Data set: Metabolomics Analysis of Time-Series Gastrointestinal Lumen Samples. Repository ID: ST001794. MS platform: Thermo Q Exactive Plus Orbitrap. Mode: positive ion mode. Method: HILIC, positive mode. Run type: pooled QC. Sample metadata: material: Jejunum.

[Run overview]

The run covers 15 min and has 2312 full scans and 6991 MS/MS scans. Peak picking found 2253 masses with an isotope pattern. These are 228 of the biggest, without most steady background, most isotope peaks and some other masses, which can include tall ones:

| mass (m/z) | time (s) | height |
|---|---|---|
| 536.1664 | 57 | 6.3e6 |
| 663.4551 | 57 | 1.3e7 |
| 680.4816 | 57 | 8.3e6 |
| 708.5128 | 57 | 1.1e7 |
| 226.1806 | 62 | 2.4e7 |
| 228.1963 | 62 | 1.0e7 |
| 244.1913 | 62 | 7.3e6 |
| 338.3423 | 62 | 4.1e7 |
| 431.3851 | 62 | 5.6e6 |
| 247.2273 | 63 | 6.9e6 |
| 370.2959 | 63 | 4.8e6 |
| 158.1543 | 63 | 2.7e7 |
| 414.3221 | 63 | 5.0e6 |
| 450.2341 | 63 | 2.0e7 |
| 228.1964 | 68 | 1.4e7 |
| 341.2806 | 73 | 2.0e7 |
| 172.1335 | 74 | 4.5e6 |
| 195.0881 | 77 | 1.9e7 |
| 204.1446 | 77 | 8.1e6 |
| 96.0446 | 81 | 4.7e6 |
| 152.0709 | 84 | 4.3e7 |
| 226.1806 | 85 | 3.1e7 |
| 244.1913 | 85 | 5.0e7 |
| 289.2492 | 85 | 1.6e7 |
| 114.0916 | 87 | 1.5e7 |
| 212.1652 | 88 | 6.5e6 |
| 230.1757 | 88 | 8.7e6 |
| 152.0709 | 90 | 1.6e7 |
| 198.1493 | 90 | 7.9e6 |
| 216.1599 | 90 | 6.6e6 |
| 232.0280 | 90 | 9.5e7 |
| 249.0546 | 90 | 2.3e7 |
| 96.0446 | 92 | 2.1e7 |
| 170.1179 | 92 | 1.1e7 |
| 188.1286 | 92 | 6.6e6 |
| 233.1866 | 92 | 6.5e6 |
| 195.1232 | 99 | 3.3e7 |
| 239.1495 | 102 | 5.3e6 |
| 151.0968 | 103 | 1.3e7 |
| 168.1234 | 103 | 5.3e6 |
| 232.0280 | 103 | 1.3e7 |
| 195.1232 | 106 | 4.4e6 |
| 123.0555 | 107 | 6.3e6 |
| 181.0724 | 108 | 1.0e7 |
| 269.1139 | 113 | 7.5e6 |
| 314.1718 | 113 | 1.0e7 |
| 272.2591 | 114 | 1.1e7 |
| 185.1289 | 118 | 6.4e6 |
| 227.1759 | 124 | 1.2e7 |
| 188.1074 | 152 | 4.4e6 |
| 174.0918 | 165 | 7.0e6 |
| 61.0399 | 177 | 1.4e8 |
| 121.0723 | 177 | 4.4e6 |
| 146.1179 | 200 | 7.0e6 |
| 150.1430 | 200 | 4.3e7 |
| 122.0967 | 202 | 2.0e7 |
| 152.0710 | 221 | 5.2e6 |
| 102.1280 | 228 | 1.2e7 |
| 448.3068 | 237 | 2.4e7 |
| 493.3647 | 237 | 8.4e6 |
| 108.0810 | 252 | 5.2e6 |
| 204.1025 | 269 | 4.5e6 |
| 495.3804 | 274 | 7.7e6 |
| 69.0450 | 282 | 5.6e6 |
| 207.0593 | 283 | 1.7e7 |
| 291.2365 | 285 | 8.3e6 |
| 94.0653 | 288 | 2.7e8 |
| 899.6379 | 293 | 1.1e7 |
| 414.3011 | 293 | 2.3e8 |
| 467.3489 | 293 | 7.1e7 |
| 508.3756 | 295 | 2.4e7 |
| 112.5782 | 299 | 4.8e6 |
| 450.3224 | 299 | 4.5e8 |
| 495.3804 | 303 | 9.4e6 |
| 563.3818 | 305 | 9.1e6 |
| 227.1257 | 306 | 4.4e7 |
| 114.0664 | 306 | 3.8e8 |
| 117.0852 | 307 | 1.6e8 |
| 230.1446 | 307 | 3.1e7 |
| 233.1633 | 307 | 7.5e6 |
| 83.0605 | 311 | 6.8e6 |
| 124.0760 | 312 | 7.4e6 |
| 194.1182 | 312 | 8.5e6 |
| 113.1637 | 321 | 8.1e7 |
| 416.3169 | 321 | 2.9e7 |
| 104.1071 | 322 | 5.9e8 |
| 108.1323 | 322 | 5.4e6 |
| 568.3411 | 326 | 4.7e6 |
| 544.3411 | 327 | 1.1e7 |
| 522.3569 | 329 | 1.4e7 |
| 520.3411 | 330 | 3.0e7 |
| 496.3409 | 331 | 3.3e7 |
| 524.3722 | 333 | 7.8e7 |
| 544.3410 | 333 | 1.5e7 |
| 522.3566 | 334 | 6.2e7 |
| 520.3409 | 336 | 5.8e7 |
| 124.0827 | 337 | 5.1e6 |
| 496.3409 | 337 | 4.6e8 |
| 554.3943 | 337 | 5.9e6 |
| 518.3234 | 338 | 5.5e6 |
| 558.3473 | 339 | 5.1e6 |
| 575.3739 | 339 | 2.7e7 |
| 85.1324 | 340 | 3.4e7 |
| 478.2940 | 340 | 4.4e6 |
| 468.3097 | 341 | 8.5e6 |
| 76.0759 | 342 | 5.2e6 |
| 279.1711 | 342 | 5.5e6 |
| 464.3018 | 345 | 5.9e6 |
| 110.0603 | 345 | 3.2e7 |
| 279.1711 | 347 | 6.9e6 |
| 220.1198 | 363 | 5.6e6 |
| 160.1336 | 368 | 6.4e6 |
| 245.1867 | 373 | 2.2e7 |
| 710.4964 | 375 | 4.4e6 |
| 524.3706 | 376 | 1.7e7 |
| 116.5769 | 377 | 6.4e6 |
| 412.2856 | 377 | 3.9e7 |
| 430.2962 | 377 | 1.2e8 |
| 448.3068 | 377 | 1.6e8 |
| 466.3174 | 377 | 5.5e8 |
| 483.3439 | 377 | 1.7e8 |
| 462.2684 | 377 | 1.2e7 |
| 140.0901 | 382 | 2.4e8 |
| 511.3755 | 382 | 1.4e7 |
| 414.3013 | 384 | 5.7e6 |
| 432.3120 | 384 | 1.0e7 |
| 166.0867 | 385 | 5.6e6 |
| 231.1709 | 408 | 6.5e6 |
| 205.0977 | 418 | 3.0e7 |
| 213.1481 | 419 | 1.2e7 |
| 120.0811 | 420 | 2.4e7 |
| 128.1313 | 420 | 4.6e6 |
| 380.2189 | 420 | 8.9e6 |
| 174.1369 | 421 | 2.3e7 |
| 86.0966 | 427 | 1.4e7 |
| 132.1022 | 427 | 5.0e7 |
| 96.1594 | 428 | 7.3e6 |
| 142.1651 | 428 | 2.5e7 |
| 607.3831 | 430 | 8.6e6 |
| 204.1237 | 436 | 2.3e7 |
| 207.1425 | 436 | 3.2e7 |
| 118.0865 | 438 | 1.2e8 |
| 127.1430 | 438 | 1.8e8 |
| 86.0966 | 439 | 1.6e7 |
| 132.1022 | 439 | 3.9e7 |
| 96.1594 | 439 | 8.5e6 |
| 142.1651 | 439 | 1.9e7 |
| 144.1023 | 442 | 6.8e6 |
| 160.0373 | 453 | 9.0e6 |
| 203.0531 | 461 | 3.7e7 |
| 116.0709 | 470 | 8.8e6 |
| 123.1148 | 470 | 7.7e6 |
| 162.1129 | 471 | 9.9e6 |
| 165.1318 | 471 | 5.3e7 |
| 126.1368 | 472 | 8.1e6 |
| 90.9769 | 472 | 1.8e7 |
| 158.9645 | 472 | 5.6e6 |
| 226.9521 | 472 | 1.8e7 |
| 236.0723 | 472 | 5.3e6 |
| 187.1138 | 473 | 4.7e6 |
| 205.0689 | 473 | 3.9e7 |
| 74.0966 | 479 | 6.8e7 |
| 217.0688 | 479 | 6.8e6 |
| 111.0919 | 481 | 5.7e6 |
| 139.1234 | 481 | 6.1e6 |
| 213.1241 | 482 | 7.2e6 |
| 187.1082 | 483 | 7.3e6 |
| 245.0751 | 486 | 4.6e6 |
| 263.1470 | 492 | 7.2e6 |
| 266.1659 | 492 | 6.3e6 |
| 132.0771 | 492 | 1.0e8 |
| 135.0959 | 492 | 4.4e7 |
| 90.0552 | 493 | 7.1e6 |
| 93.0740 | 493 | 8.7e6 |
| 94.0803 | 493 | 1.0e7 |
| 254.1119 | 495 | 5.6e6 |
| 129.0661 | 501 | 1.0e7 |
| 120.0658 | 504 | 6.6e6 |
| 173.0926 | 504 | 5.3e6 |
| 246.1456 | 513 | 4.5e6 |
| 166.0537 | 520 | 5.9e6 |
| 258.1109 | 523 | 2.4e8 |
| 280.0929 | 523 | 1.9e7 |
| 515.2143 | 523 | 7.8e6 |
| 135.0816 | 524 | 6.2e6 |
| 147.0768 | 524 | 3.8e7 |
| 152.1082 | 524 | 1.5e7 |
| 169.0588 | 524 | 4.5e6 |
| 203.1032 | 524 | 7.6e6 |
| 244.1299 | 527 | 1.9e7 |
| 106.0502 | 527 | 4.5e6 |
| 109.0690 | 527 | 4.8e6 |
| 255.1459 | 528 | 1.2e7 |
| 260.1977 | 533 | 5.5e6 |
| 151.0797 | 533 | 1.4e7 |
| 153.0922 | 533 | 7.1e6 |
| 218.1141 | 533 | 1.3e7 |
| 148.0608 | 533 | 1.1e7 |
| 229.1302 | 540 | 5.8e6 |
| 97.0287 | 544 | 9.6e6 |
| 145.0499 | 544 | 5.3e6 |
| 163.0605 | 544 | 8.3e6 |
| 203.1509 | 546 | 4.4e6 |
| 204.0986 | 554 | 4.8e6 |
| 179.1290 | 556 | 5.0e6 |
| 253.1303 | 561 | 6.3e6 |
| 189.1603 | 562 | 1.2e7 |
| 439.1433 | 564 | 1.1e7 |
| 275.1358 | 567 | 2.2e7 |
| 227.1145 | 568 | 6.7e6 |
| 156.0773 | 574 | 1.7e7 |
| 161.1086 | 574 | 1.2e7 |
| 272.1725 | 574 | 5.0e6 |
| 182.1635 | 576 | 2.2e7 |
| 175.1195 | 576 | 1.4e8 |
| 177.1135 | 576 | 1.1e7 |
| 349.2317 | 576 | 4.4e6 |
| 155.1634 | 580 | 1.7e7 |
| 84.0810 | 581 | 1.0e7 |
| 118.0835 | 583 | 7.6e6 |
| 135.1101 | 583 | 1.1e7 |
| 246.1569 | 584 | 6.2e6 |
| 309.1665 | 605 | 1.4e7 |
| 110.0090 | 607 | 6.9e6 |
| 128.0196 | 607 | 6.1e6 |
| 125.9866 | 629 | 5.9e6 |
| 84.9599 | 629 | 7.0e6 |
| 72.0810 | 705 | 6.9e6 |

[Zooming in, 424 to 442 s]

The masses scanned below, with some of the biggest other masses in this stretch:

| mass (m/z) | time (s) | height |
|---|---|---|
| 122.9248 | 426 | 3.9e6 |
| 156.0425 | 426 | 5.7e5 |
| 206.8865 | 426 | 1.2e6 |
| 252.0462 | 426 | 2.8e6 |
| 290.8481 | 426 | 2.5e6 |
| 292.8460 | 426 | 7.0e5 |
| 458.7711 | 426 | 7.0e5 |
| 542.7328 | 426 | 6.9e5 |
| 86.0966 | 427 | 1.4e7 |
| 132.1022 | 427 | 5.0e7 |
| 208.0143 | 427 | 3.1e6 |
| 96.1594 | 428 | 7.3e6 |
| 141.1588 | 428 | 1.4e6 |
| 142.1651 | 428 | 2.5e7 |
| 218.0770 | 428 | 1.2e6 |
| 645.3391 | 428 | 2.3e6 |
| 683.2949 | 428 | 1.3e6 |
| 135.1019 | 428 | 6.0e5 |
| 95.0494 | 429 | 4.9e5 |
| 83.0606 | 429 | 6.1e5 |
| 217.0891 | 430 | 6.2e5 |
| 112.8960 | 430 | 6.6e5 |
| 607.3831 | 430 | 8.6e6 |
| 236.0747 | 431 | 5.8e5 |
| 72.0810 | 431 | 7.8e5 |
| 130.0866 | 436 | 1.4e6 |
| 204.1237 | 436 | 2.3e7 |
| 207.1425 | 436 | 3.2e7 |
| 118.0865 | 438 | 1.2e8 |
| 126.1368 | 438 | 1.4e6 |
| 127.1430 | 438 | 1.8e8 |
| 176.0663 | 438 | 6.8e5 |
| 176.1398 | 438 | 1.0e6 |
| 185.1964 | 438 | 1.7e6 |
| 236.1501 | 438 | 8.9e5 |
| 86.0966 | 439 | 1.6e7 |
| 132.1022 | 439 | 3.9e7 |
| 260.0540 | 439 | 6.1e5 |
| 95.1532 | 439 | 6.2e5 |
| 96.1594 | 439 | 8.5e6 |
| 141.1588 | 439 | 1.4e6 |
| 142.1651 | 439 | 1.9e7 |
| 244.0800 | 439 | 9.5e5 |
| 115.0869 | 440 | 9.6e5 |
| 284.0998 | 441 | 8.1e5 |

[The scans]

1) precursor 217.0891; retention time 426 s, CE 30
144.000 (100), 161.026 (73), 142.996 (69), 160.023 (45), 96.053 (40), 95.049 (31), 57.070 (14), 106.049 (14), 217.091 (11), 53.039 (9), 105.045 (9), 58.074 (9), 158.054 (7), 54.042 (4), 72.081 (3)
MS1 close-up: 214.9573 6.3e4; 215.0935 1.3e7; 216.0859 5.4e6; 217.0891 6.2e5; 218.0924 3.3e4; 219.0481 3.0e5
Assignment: Probably not a sample metabolite as such: magnesium adduct ion, MgC4H16N3O4Na+. Confidence 0.55.

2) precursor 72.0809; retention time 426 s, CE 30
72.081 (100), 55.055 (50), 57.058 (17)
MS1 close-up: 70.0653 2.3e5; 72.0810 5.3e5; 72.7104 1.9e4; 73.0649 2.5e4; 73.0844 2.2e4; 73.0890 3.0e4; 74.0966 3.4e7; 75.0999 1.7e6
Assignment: C4H10N+; most likely C4H9N as [M+H]+. No structure assigned. Confidence 0.92.
Ranked candidates: Pyrrolidine, C1CCNC1 as [M+H]+, p=25%; 1-amino-2-methylpropan-2-ol, CC(C)(O)CN as [M+H-H2O]+, p=5%; not listed, p=70%
Peak formulas, by exact mass: m/z 72.081 precursor; m/z 55.055 C4H7+

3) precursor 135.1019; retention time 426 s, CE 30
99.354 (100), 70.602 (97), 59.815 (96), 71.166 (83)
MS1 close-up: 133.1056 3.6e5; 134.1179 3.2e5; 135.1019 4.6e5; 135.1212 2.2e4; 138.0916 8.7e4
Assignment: Ion formula C6H15O3+; adduct and structure open. A better scan would help confirm this. Much of the strong signal is not assigned to this ion.

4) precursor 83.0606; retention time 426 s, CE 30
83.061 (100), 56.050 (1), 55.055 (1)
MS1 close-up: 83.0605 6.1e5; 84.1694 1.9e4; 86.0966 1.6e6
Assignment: C4H7N2+; most likely C4H6N2 as [M+H]+. No structure assigned. Confidence 0.93.
Ranked candidates for C4H6N2 [M+H]+: Fomepizole, Cc1cn[nH]c1, p=35%; 4-methylimidazole, Cc1cnc[nH]1, p=5%; N-methylpyrazole, Cn1cccn1, p=4%; 5-methyl-1H-pyrazole, Cc1ccn[nH]1, p=3%; 1-Methylimidazole, Cn1ccnc1, p=3%; not listed, p=50%
Peak formulas, by exact mass: m/z 83.061 precursor; m/z 56.050 C3H6N+

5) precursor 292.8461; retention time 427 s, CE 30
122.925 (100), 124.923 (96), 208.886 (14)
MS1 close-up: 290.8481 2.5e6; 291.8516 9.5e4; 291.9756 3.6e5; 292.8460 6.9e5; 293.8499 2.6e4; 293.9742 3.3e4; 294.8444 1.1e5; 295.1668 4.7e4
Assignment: Reads as inorganic or metal-containing ion. Confidence 0.80.

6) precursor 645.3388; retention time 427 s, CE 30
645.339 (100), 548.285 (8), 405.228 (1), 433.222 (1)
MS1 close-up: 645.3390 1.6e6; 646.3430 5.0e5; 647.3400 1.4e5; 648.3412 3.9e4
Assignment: Tentatively CC(C)C(NC(=O)C1CCCN1)C(=O)NC(C(=O)NC(C(=O)N1CCCC1C(=O)N1CCCC1C(=O)O)C(C)C)C(C)C or a related isomer (C30H50N6O7, [M+K]+). Another ion of the same compound would help confirm this. Confidence 0.55.
Peak formulas, by exact mass: m/z 645.339 precursor; m/z 548.285 C25H43KN5O6+

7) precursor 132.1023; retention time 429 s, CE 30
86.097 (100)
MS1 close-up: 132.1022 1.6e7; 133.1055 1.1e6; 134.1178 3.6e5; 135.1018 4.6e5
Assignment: C6H14NO2+; most likely C6H13NO2 as [M+H]+. No structure assigned. Confidence 0.84. Class: Carboxylic acids and derivatives.
Ranked candidates for C6H13NO2 [M+H]+: Isoleucine, CCC(C)C(N)C(=O)O, p=27%; Leucine, CC(C)CC(N)C(=O)O, p=7%; not listed, p=66%
Peak formulas, by exact mass: m/z 86.097 C5H12N+

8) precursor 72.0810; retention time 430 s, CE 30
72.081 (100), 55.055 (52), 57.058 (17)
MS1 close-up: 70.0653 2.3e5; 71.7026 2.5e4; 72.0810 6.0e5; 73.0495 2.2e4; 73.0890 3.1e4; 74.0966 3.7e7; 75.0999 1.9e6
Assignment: Ion formula C4H10N+; adduct and structure open. Confidence 1.00.
Peak formulas, by exact mass: m/z 72.081 precursor; m/z 55.055 C4H7+

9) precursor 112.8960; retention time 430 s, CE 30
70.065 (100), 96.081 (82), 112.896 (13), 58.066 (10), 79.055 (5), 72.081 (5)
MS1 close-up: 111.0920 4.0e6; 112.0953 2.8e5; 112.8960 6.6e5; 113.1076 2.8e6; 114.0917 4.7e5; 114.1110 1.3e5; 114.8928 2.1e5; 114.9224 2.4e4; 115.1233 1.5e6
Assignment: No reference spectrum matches. No formula scored well. The spectrum may be mixed.

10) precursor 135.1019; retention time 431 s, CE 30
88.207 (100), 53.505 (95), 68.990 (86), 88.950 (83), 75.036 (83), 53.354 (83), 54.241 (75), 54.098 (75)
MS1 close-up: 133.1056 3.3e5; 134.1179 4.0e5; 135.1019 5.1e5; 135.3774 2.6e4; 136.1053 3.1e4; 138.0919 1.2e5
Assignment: C6H15O3+; most likely C6H14O3 as [M+H]+. No structure assigned. Much of the strong signal is not assigned to this ion.

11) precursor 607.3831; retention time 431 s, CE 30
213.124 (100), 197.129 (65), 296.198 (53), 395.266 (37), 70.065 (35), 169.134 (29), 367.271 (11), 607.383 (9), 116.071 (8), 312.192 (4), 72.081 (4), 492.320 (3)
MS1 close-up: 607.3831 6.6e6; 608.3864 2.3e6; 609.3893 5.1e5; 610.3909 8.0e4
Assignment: Elutes with scan 6, and together they fit one molecule, C30H50N6O7, as [M+K]+ there and [M+H]+ here. Tentatively CC(C)C(NC(=O)C1CCCN1)C(=O)NC(C(=O)NC(C(=O)N1CCCC1C(=O)N1CCCC1C(=O)O)C(C)C)C(C)C or a related isomer (C30H50N6O7, [M+H]+). Confidence 0.62.
Peak formulas, by exact mass: m/z 607.383 precursor; m/z 395.266 C20H35N4O4+; m/z 367.271 C19H35N4O3+; m/z 312.192 C15H26N3O4+; m/z 296.198 C15H26N3O3+; m/z 213.124 C10H17N2O3+; m/z 197.129 C10H17N2O2+; m/z 169.134 C9H17N2O+; m/z 116.071 C5H10NO2+; m/z 72.081 C4H10N+; m/z 70.065 C4H8N+

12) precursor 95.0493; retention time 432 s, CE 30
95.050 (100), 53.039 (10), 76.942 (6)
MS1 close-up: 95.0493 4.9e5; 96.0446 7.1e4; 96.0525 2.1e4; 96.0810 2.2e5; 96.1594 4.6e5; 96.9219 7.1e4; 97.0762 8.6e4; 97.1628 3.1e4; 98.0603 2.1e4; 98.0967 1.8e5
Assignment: [M+H]+ of C6H6O; best candidate, uncertain: Phenol, Oc1ccccc1. A better scan would help confirm this. Confidence 0.64.
Ranked candidates for C6H6O [M+H]+: Phenol, Oc1ccccc1, p=64%; bicyclo[2.2.0]hex-5-en-2-one, O=C1CC2C=CC12, p=3%; not listed, p=33%
Peak formulas, by exact mass: m/z 95.050 precursor; m/z 53.039 C4H5+

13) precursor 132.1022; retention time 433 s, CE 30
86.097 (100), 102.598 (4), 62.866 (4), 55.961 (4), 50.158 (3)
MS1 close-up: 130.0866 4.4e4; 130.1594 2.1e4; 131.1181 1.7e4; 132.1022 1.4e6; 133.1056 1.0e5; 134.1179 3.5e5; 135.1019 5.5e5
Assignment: C6H14NO2+; most likely C6H13NO2 as [M+H]+. No structure assigned. A better scan would help confirm this. Confidence 0.71.
Ranked candidates for C6H13NO2 [M+H]+: Isoleucine, CCC(C)C(N)C(=O)O, p=25%; Leucine, CC(C)CC(N)C(=O)O, p=5%; not listed, p=70%
Peak formulas, by exact mass: m/z 86.097 C5H12N+

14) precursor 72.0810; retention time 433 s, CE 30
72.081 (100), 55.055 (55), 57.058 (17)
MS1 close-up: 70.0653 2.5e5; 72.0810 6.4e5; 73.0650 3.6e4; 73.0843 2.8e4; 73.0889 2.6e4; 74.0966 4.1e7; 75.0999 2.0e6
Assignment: Ion formula C4H10N+; adduct and structure open. Confidence 1.00.
Peak formulas, by exact mass: m/z 72.081 precursor; m/z 55.055 C4H7+

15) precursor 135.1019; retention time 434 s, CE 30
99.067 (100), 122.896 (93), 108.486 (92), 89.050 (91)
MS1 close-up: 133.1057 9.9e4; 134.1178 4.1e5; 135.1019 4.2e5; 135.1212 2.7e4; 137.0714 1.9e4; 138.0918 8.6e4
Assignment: C6H15O3+; most likely C6H14O3 as [M+H]+. No structure assigned. Much of the strong signal is not assigned to this ion.

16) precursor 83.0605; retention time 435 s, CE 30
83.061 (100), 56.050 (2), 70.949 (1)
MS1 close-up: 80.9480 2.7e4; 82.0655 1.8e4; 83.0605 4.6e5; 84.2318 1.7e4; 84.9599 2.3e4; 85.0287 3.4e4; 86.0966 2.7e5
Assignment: C4H7N2+; most likely C4H6N2 as [M+H]+. No structure assigned. Confidence 0.77.
Ranked candidates for C4H6N2 [M+H]+: Fomepizole, Cc1cn[nH]c1, p=21%; 1-Methylimidazole, Cn1ccnc1, p=6%; not listed, p=73%
Peak formulas, by exact mass: m/z 83.061 precursor; m/z 56.050 C3H6N+

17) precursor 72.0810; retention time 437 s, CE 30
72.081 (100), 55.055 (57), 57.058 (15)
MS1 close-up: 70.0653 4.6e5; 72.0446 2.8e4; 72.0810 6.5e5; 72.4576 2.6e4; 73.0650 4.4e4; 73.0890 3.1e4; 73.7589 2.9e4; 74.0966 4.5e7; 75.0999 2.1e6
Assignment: Best ion formula, uncertain: C4H10N+. Confidence 0.87.
Peak formulas, by exact mass: m/z 72.081 precursor; m/z 55.055 C4H7+

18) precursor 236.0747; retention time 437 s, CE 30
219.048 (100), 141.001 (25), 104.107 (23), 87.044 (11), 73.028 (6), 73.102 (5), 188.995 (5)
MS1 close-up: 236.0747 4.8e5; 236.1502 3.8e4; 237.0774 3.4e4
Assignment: C12H10O2S, seen as [M+NH4]+; assigned to Diphenylsulfone, O=S(=O)(c1ccccc1)c1ccccc1. A better scan would help confirm this. Confidence 0.93.
Ranked candidates for C12H10O2S [M+NH4]+: Diphenylsulfone, O=S(=O)(c1ccccc1)c1ccccc1, p=93%; not listed, p=7%
Peak formulas, by exact mass: m/z 219.048 C12H11O2S+; m/z 141.001 C6H5O2S+ (piece *S(=O)(=O)c1ccccc1); m/z 87.044 C4H7O2+; m/z 73.028 C3H5O2+

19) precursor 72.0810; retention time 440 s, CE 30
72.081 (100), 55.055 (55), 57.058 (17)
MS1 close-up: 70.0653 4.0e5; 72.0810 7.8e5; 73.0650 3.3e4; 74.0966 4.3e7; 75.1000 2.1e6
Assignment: Ion formula C4H10N+; adduct and structure open. Confidence 1.00.
Peak formulas, by exact mass: m/z 72.081 precursor; m/z 55.055 C4H7+

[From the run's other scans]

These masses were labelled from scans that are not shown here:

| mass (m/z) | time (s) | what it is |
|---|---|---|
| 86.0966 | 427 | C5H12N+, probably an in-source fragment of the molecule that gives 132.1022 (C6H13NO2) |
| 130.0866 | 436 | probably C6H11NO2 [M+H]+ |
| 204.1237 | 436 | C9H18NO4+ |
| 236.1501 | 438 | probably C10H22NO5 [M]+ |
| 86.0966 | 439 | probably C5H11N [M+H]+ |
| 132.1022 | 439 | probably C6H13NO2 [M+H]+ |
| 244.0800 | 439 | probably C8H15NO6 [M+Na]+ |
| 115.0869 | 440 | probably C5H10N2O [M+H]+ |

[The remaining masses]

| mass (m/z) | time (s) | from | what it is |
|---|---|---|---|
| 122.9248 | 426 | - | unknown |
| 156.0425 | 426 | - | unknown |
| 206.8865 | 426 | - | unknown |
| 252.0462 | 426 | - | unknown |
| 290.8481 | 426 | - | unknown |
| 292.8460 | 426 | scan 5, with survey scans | probably an isotope peak of 290.8481 |
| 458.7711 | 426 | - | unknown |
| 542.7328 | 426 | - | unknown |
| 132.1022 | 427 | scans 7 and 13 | probably C6H13NO2 [M+H]+ |
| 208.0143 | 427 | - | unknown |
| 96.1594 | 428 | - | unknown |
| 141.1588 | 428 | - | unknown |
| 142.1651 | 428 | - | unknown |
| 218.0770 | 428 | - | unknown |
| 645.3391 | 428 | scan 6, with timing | probably [M+K]+ of the molecule that gives 607.3831 (C30H50N6O7) |
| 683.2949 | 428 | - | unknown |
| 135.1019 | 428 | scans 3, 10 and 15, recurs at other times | probably C6H14O3 [M+H]+ (the spectrum may be mixed) (perhaps background, or a peak's tail) |
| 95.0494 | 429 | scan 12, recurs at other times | tentatively Phenol, C6H6O [M+H]+ (perhaps background, or a peak's tail) |
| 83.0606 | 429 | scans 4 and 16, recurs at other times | probably C4H6N2 [M+H]+ (perhaps background, or a peak's tail) |
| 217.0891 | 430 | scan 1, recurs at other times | probably a magnesium adduct ion (perhaps background, or a peak's tail) |
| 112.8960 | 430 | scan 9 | unknown |
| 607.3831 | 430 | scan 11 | tentatively CC(C)C(NC(=O)C1CCCN1)C(=O)NC(C(=O)NC(C(=O)N1CCCC1C(=O)N1CCCC1C(=O)O)C(C)C)C(C)C or an isomer, C30H50N6O7 [M+H]+ |
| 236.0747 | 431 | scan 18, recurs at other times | likely Diphenylsulfone, C12H10O2S [M+NH4]+, usually a lab contaminant (perhaps background, or a peak's tail) |
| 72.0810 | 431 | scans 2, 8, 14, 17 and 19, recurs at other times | probably C4H9N [M+H]+ (perhaps background, or a peak's tail) |
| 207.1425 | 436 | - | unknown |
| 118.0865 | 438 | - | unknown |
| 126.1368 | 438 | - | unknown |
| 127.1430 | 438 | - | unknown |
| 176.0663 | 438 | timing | probably [M+2Na-H]+ of the molecule that gives 132.1022 (C6H13NO2) |
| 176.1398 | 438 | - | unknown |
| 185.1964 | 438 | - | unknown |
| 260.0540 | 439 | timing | probably [M+K]+ of the molecule that gives 244.0800 (C8H15NO6) |
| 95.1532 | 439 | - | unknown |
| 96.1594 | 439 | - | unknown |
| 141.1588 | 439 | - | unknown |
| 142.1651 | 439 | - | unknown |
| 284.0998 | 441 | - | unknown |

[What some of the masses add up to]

- At 427 s, 2 masses probably come from one molecule, C6H13NO2: 132.1022 [M+H]+ and 86.0966 fragment.
- At 430 s, 2 masses probably come from one molecule, tentatively CC(C)C(NC(=O)C1CCCN1)C(=O)NC(C(=O)NC(C(=O)N1CCCC1C(=O)N1CCCC1C(=O)O)C(C)C)C(C)C or an isomer (C30H50N6O7): 607.3831 [M+H]+ and 645.3391 [M+K]+.
- At 439 s, 2 masses probably come from one molecule, C6H13NO2: 132.1022 [M+H]+ and 176.0663 [M+2Na-H]+.
- At 439 s, 2 masses probably come from one molecule, C8H15NO6: 244.0800 [M+Na]+ and 260.0540 [M+K]+.